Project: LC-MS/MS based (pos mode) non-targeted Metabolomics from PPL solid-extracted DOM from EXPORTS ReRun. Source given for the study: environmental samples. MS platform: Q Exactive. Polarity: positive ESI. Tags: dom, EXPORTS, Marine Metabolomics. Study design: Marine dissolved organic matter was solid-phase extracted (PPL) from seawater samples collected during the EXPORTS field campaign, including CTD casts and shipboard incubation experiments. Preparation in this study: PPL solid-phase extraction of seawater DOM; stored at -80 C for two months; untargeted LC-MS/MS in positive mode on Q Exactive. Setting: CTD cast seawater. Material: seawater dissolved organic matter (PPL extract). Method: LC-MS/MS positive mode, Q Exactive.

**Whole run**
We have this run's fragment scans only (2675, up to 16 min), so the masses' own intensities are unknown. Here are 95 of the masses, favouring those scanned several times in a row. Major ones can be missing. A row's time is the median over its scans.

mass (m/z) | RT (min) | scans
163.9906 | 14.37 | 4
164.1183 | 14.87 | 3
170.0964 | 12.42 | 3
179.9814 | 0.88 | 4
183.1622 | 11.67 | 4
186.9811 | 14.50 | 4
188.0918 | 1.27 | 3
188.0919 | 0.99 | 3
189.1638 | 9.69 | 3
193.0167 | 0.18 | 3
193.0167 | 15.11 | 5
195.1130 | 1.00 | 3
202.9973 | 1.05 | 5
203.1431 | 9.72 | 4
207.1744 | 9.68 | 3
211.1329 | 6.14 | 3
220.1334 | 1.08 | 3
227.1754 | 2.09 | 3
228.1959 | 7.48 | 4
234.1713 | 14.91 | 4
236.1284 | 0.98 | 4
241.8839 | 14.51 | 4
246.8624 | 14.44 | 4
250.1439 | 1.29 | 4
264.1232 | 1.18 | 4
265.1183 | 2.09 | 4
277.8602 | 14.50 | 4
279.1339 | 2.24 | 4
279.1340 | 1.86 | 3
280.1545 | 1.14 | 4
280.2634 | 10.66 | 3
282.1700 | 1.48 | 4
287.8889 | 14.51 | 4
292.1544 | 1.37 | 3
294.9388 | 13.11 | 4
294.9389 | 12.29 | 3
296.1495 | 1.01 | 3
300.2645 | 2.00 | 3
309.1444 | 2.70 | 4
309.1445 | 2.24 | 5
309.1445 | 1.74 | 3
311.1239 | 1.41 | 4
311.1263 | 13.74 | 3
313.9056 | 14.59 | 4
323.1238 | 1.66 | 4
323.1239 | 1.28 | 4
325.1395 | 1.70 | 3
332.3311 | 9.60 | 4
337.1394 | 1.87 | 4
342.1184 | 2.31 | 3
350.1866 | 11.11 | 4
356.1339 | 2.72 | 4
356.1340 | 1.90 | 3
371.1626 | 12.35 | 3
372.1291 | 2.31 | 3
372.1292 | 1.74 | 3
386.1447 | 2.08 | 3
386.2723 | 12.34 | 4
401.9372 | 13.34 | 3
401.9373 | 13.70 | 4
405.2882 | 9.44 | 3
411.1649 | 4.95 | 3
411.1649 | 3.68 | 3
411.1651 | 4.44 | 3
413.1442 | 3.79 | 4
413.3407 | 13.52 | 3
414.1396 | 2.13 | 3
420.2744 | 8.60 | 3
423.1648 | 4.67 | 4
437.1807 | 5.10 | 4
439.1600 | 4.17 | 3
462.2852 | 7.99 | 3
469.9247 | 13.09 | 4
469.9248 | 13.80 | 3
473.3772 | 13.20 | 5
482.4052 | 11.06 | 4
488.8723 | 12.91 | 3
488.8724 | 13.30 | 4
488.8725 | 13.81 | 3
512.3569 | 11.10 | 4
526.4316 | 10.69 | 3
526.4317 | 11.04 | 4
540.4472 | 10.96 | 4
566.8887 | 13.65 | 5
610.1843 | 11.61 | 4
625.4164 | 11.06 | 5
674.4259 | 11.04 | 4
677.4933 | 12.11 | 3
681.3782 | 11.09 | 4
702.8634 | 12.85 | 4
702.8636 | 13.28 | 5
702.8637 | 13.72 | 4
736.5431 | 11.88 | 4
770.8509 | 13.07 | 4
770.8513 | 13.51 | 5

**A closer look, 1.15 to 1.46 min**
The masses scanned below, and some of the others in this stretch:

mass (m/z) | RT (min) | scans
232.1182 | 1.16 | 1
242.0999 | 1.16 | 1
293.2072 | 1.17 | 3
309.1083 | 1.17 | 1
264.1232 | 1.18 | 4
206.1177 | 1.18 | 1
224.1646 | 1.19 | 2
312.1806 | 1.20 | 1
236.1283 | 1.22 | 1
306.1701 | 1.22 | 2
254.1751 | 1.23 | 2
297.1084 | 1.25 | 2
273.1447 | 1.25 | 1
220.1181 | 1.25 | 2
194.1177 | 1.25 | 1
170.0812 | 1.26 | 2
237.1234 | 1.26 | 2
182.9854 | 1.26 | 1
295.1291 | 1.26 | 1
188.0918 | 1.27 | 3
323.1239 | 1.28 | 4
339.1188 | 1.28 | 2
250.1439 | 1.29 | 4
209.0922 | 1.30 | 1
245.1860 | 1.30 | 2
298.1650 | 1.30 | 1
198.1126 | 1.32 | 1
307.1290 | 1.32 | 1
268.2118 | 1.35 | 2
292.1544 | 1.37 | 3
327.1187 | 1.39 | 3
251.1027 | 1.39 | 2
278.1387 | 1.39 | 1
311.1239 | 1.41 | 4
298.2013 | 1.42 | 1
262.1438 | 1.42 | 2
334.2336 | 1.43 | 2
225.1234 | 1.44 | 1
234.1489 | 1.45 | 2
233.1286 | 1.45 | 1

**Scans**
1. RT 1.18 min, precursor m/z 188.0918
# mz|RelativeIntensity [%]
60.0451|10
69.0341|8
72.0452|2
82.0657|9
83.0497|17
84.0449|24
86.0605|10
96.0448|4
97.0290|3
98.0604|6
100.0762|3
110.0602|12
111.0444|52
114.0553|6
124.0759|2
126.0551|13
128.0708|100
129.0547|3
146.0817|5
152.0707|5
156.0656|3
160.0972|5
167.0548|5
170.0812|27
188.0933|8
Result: The ion is C8H14NO4+. Likely class: Organooxygen compounds. May be an in-source fragment.
Peak assignments:
  60.0451 = C2H6NO+
  69.0341 = C4H5O+
  82.0657 = C5H8N+
  83.0497 = C5H7O+
  84.0449 = C4H6NO+
  86.0605 = C4H8NO+
  96.0448 = C5H6NO+
  98.0604 = C5H8NO+
  110.0602 = C6H8NO+
  111.0444 = C6H7O2+
  114.0553 = C5H8NO2+
  126.0551 = C6H8NO2+
  128.0708 = C6H10NO2+
  146.0817 = C6H12NO3+
  152.0707 = C8H10NO2+
  160.0972 = C7H14NO3+
  170.0812 = C8H12NO3+
  188.0933 = C8H14NO4+ (precursor)

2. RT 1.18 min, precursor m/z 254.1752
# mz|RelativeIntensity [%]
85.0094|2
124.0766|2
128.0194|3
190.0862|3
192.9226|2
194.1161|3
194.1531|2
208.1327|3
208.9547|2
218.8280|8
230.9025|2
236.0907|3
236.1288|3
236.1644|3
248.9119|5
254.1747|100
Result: Tentative composition C14H24NO3+. This scan alone may not settle the call.

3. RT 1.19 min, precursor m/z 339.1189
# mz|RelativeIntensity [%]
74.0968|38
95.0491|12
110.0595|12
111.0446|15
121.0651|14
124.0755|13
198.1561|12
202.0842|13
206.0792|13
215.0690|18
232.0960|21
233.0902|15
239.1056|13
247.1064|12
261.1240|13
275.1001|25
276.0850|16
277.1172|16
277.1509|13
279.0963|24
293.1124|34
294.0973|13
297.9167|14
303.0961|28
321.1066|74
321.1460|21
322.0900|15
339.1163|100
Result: Precursor loses CH3NO to 294.0973. Small ions: 121.0651 C8H9O+, 111.0446 C6H7O2+, 95.0491 C6H7O+, 74.0968 C4H12N+. No confident formula. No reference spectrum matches.

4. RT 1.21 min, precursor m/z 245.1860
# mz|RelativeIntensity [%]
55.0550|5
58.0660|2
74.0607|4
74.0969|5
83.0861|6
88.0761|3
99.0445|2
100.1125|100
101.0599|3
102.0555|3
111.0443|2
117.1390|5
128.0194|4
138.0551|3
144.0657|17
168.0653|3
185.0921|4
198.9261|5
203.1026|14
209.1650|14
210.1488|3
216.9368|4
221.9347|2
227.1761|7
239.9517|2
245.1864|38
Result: Likely formula C12H24N2O3 ([M+H]+, ion C12H25N2O3+).
Ranked candidates for C12H24N2O3 [M+H]+:
  6-(6-aminohexylamino)-6-oxohexanoic acid, NCCCCCCNC(=O)CCCCC(=O)O (in silico) (0.19)
  other (0.81)
Peak assignments:
  55.0550 = C4H7+
  74.0607 = C3H8NO+
  74.0969 = C4H12N+
  83.0861 = C6H11+
  100.1125 = C6H14N+
  117.1390 = C6H17N2+
  144.0657 = C6H10NO3+
  209.1650 = C12H21N2O+
  227.1761 = C12H23N2O2+
  245.1864 = C12H25N2O3+ (precursor)

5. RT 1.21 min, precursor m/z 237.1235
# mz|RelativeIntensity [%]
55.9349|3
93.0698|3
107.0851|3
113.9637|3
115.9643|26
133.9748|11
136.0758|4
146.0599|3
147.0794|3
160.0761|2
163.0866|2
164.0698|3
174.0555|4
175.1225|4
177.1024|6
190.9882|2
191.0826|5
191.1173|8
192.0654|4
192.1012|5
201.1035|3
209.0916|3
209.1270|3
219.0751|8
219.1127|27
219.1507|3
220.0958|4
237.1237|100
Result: The ion is C12H17N2O3+.

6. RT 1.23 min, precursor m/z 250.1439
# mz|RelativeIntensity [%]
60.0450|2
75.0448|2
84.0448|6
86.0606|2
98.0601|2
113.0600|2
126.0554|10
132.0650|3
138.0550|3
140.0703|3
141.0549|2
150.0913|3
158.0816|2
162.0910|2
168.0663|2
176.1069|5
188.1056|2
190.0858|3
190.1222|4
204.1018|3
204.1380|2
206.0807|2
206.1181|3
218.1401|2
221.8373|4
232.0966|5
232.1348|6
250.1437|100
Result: The ion is C14H20NO3+.
Peak assignments:
  60.0450 = C2H6NO+
  75.0448 = C3H7O2+
  84.0448 = C4H6NO+
  86.0606 = C4H8NO+
  98.0601 = C5H8NO+
  113.0600 = C6H9O2+
  126.0554 = C6H8NO2+
  132.0650 = C5H10NO3+
  138.0550 = C7H8NO2+
  140.0703 = C7H10NO2+
  141.0549 = C7H9O3+
  150.0913 = C9H12NO+
  158.0816 = C7H12NO3+
  162.0910 = C10H12NO+
  168.0663 = C8H10NO3+
  176.1069 = C11H14NO+
  190.0858 = C11H12NO2+
  190.1222 = C12H16NO+
  204.1018 = C12H14NO2+
  204.1380 = C13H18NO+
  206.0807 = C11H12NO3+
  206.1181 = C12H16NO2+
  250.1437 = C14H20NO3+ (precursor)

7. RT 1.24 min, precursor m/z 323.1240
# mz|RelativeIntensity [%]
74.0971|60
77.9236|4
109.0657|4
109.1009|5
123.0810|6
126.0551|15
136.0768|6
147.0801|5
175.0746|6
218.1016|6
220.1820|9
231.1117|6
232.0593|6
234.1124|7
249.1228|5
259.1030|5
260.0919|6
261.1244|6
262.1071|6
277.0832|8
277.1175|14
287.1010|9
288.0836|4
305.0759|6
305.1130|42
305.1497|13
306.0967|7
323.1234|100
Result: Tentative composition C15H19N2O6+.
Peak assignments:
  74.0971 = C4H12N+
  109.0657 = C7H9O+
  109.1009 = C8H13+
  123.0810 = C8H11O+
  126.0551 = C6H8NO2+
  136.0768 = C8H10NO+
  147.0801 = C10H11O+
  234.1124 = C13H16NO3+
  260.0919 = C14H14NO4+
  261.1244 = C14H17N2O3+
  262.1071 = C14H16NO4+
  277.0832 = C13H13N2O5+
  305.1130 = C15H17N2O5+
  323.1234 = C15H19N2O6+ (precursor)

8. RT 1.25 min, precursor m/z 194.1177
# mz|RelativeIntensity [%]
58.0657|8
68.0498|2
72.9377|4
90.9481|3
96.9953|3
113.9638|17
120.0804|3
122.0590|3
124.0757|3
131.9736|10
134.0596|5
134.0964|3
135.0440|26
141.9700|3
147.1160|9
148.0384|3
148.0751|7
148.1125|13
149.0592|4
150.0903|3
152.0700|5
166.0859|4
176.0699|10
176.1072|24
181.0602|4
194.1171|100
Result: Likely formula C11H15NO2 ([M+H]+, ion C11H16NO2+).
Peak assignments:
  58.0657 = C3H8N+
  68.0498 = C4H6N+
  120.0804 = C8H10N+
  124.0757 = C7H10NO+
  134.0596 = C8H8NO+
  134.0964 = C9H12N+
  135.0440 = C8H7O2+
  148.0751 = C9H10NO+
  148.1125 = C10H14N+
  149.0592 = C9H9O2+
  152.0700 = C8H10NO2+
  166.0859 = C9H12NO2+
  176.1072 = C11H14NO+
  194.1171 = C11H16NO2+ (precursor)

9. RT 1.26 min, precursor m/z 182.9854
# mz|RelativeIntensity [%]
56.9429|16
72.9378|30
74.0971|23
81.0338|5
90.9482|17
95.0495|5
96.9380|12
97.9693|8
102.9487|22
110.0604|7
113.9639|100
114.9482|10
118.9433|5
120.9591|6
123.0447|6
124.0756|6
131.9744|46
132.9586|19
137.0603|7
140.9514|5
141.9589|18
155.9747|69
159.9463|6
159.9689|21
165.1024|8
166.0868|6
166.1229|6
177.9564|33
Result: Reads as inorganic or metal-containing ion.

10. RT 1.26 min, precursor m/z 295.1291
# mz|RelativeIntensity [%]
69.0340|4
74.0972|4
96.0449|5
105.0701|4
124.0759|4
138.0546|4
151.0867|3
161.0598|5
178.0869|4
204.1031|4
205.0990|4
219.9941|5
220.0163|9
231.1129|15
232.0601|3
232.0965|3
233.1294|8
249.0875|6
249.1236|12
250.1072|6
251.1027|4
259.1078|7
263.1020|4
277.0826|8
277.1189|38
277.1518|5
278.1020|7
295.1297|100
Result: The ion is C14H19N2O5+.
Peak assignments:
  69.0340 = C4H5O+
  74.0972 = C4H12N+
  96.0449 = C5H6NO+
  105.0701 = C8H9+
  124.0759 = C7H10NO+
  138.0546 = C7H8NO2+
  151.0867 = C8H11N2O+
  161.0598 = C10H9O2+
  178.0869 = C10H12NO2+
  204.1031 = C12H14NO2+
  231.1129 = C13H15N2O2+
  232.0601 = C12H10NO4+
  232.0965 = C13H14NO3+
  233.1294 = C13H17N2O2+
  249.0875 = C12H13N2O4+
  249.1236 = C13H17N2O3+
  250.1072 = C13H16NO4+
  251.1027 = C12H15N2O4+
  259.1078 = C14H15N2O3+
  277.1189 = C14H17N2O4+
  278.1020 = C14H16NO5+
  295.1297 = C14H19N2O5+ (precursor)

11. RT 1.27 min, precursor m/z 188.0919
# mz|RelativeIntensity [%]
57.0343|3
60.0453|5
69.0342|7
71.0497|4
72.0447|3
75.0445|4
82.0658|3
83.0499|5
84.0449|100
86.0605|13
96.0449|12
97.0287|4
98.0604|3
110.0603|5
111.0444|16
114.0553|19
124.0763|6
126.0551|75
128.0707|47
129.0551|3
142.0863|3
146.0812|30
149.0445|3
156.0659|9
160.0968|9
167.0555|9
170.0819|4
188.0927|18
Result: The ion is C8H14NO4+.
Peak assignments:
  60.0453 = C2H6NO+
  69.0342 = C4H5O+
  83.0499 = C5H7O+
  84.0449 = C4H6NO+
  86.0605 = C4H8NO+
  96.0449 = C5H6NO+
  110.0603 = C6H8NO+
  111.0444 = C6H7O2+
  114.0553 = C5H8NO2+
  124.0763 = C7H10NO+
  126.0551 = C6H8NO2+
  128.0707 = C6H10NO2+
  146.0812 = C6H12NO3+
  156.0659 = C7H10NO3+
  160.0968 = C7H14NO3+
  188.0927 = C8H14NO4+ (precursor)

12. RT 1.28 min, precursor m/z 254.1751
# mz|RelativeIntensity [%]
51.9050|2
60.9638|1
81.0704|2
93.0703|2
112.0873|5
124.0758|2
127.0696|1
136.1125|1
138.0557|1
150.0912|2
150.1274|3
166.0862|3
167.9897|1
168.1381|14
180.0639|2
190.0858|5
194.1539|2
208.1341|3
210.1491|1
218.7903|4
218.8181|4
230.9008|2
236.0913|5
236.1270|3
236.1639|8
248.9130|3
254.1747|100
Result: Tentative composition C14H24NO3+. This scan alone may not settle the call.

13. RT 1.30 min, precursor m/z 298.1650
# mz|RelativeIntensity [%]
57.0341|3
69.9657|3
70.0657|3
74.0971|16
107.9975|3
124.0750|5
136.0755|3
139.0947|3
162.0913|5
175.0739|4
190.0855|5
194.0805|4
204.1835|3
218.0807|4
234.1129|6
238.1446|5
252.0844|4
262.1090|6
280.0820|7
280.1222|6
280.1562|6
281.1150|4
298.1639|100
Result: Tentative composition C15H24NO5+.

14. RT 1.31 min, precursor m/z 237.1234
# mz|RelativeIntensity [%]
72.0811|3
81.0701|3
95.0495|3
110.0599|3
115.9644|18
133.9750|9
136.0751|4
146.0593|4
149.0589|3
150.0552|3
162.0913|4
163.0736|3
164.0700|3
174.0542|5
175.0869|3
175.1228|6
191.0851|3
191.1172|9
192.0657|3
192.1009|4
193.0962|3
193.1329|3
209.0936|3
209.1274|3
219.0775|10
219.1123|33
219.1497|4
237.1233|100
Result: The ion is C12H17N2O3+. This scan alone may not settle the call.

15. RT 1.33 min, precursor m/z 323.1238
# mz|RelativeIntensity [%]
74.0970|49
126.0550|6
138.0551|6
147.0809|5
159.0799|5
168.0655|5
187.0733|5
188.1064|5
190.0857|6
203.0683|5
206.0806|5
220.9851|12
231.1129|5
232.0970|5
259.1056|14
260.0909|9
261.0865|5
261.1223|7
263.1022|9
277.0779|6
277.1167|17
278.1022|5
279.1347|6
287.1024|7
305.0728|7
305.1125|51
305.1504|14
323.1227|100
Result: Tentative composition C15H19N2O6+.

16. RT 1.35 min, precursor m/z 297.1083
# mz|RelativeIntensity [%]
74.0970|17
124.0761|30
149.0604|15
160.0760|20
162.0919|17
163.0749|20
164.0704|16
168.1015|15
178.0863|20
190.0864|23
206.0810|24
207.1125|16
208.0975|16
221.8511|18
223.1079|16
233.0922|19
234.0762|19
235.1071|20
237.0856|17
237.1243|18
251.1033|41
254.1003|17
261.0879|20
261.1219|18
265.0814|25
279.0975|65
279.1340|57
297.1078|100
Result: Likely formula C13H16N2O6 ([M+H]+, ion C13H17N2O6+).
Peak assignments:
  74.0970 = C4H12N+
  124.0761 = C7H10NO+
  149.0604 = C9H9O2+
  160.0760 = C10H10NO+
  162.0919 = C10H12NO+
  163.0749 = C10H11O2+
  164.0704 = C9H10NO2+
  168.1015 = C9H14NO2+
  178.0863 = C10H12NO2+
  190.0864 = C11H12NO2+
  206.0810 = C11H12NO3+
  207.1125 = C11H15N2O2+
  208.0975 = C11H14NO3+
  223.1079 = C11H15N2O3+
  233.0922 = C12H13N2O3+
  234.0762 = C12H12NO4+
  251.1033 = C12H15N2O4+
  261.0879 = C13H13N2O4+
  279.0975 = C13H15N2O5+
  297.1078 = C13H17N2O6+ (precursor)

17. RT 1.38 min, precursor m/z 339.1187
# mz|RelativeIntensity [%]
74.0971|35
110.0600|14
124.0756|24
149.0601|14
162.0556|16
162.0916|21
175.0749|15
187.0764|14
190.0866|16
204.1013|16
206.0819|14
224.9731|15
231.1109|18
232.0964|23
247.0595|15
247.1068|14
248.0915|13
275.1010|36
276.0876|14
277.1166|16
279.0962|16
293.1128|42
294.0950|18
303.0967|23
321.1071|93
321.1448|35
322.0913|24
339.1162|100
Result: Tentative composition C15H19N2O7+.
Ranked candidates for C15H18N2O7 [M+H]+:
  COc1cc(N2C(=O)NC(CCC(=O)O)C2=O)cc(OC)c1OC (0.10)
  other (0.90)
Peak assignments:
  74.0971 = C4H12N+
  110.0600 = C6H8NO+
  124.0756 = C7H10NO+
  149.0601 = C9H9O2+
  162.0556 = C9H8NO2+
  162.0916 = C10H12NO+
  175.0749 = C11H11O2+
  187.0764 = C12H11O2+
  190.0866 = C11H12NO2+
  206.0819 = C11H12NO3+
  232.0964 = C13H14NO3+
  248.0915 = C13H14NO4+
  275.1010 = C11H17NO7+•
  276.0876 = C14H14NO5+
  339.1162 = C15H19N2O7+ (precursor)

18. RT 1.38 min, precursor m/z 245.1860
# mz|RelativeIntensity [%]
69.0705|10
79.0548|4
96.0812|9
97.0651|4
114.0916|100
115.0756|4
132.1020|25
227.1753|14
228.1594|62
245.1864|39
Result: Tentatively N-(6-aminohexanoyl)-6-aminohexanoic acid, NCCCCCC(=O)NCCCCCC(=O)O (C12H24N2O3, [M+H]+).
Ranked candidates for C12H24N2O3 [M+H]+:
  N-(6-aminohexanoyl)-6-aminohexanoic acid, NCCCCCC(=O)NCCCCCC(=O)O (0.59)
  other (0.41)
Peak assignments:
  69.0705 = C5H9+
  96.0812 = C6H10N+
  114.0916 = C6H12NO+
  115.0756 = C6H11O2+
  132.1020 = C6H14NO2+
  227.1753 = C12H23N2O2+
  228.1594 = C12H22NO3+
  245.1864 = C12H25N2O3+ (precursor)

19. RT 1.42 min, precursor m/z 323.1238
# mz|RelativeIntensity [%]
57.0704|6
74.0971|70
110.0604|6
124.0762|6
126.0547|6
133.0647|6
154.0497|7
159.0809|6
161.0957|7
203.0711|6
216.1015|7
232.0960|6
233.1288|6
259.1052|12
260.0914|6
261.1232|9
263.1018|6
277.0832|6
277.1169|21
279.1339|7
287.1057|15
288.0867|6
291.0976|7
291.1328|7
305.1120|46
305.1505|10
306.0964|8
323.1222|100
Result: Small ions: 133.0647 C9H9O+, 124.0762 C7H10NO+, 110.0604 C6H8NO+, 57.0704 C4H9+. No confident formula. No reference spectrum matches.

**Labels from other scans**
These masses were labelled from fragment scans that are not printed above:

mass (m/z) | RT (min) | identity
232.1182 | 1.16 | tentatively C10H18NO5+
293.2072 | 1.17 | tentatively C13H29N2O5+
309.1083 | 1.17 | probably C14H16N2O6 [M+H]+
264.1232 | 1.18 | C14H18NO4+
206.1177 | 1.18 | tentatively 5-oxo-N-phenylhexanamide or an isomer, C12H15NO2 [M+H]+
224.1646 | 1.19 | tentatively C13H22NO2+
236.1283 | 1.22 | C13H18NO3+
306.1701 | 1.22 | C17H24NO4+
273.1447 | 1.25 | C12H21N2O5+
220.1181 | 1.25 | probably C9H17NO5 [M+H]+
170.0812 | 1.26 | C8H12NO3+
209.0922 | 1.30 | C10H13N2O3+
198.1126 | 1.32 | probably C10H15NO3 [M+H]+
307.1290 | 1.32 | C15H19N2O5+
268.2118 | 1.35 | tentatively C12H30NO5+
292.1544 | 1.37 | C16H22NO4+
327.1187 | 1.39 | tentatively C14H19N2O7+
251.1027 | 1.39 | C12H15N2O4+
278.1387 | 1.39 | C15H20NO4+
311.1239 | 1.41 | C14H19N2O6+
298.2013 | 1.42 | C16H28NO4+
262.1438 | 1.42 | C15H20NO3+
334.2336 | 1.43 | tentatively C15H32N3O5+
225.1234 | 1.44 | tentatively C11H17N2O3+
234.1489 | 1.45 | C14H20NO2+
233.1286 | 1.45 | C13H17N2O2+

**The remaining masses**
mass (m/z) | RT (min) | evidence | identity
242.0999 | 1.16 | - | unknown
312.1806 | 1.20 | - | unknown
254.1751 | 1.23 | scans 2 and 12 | tentatively C14H24NO3+
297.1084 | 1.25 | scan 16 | probably C13H16N2O6 [M+H]+
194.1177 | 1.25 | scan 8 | probably C11H15NO2 [M+H]+
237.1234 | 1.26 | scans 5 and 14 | probably C12H17N2O3+
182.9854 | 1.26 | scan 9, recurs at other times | probably an inorganic or metal-containing ion (perhaps background, or a peak's tail)
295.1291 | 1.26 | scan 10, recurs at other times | C14H19N2O5+ (perhaps background, or a peak's tail)
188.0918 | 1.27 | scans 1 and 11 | C8H14NO4+
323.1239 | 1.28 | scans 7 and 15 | tentatively C15H19N2O6+
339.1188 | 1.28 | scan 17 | tentatively C15H19N2O7+
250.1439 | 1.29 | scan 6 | C14H20NO3+
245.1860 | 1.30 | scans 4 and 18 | tentatively N-(6-aminohexanoyl)-6-aminohexanoic acid, C12H24N2O3 [M+H]+, usually a lab contaminant
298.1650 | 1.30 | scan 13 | tentatively C15H24NO5+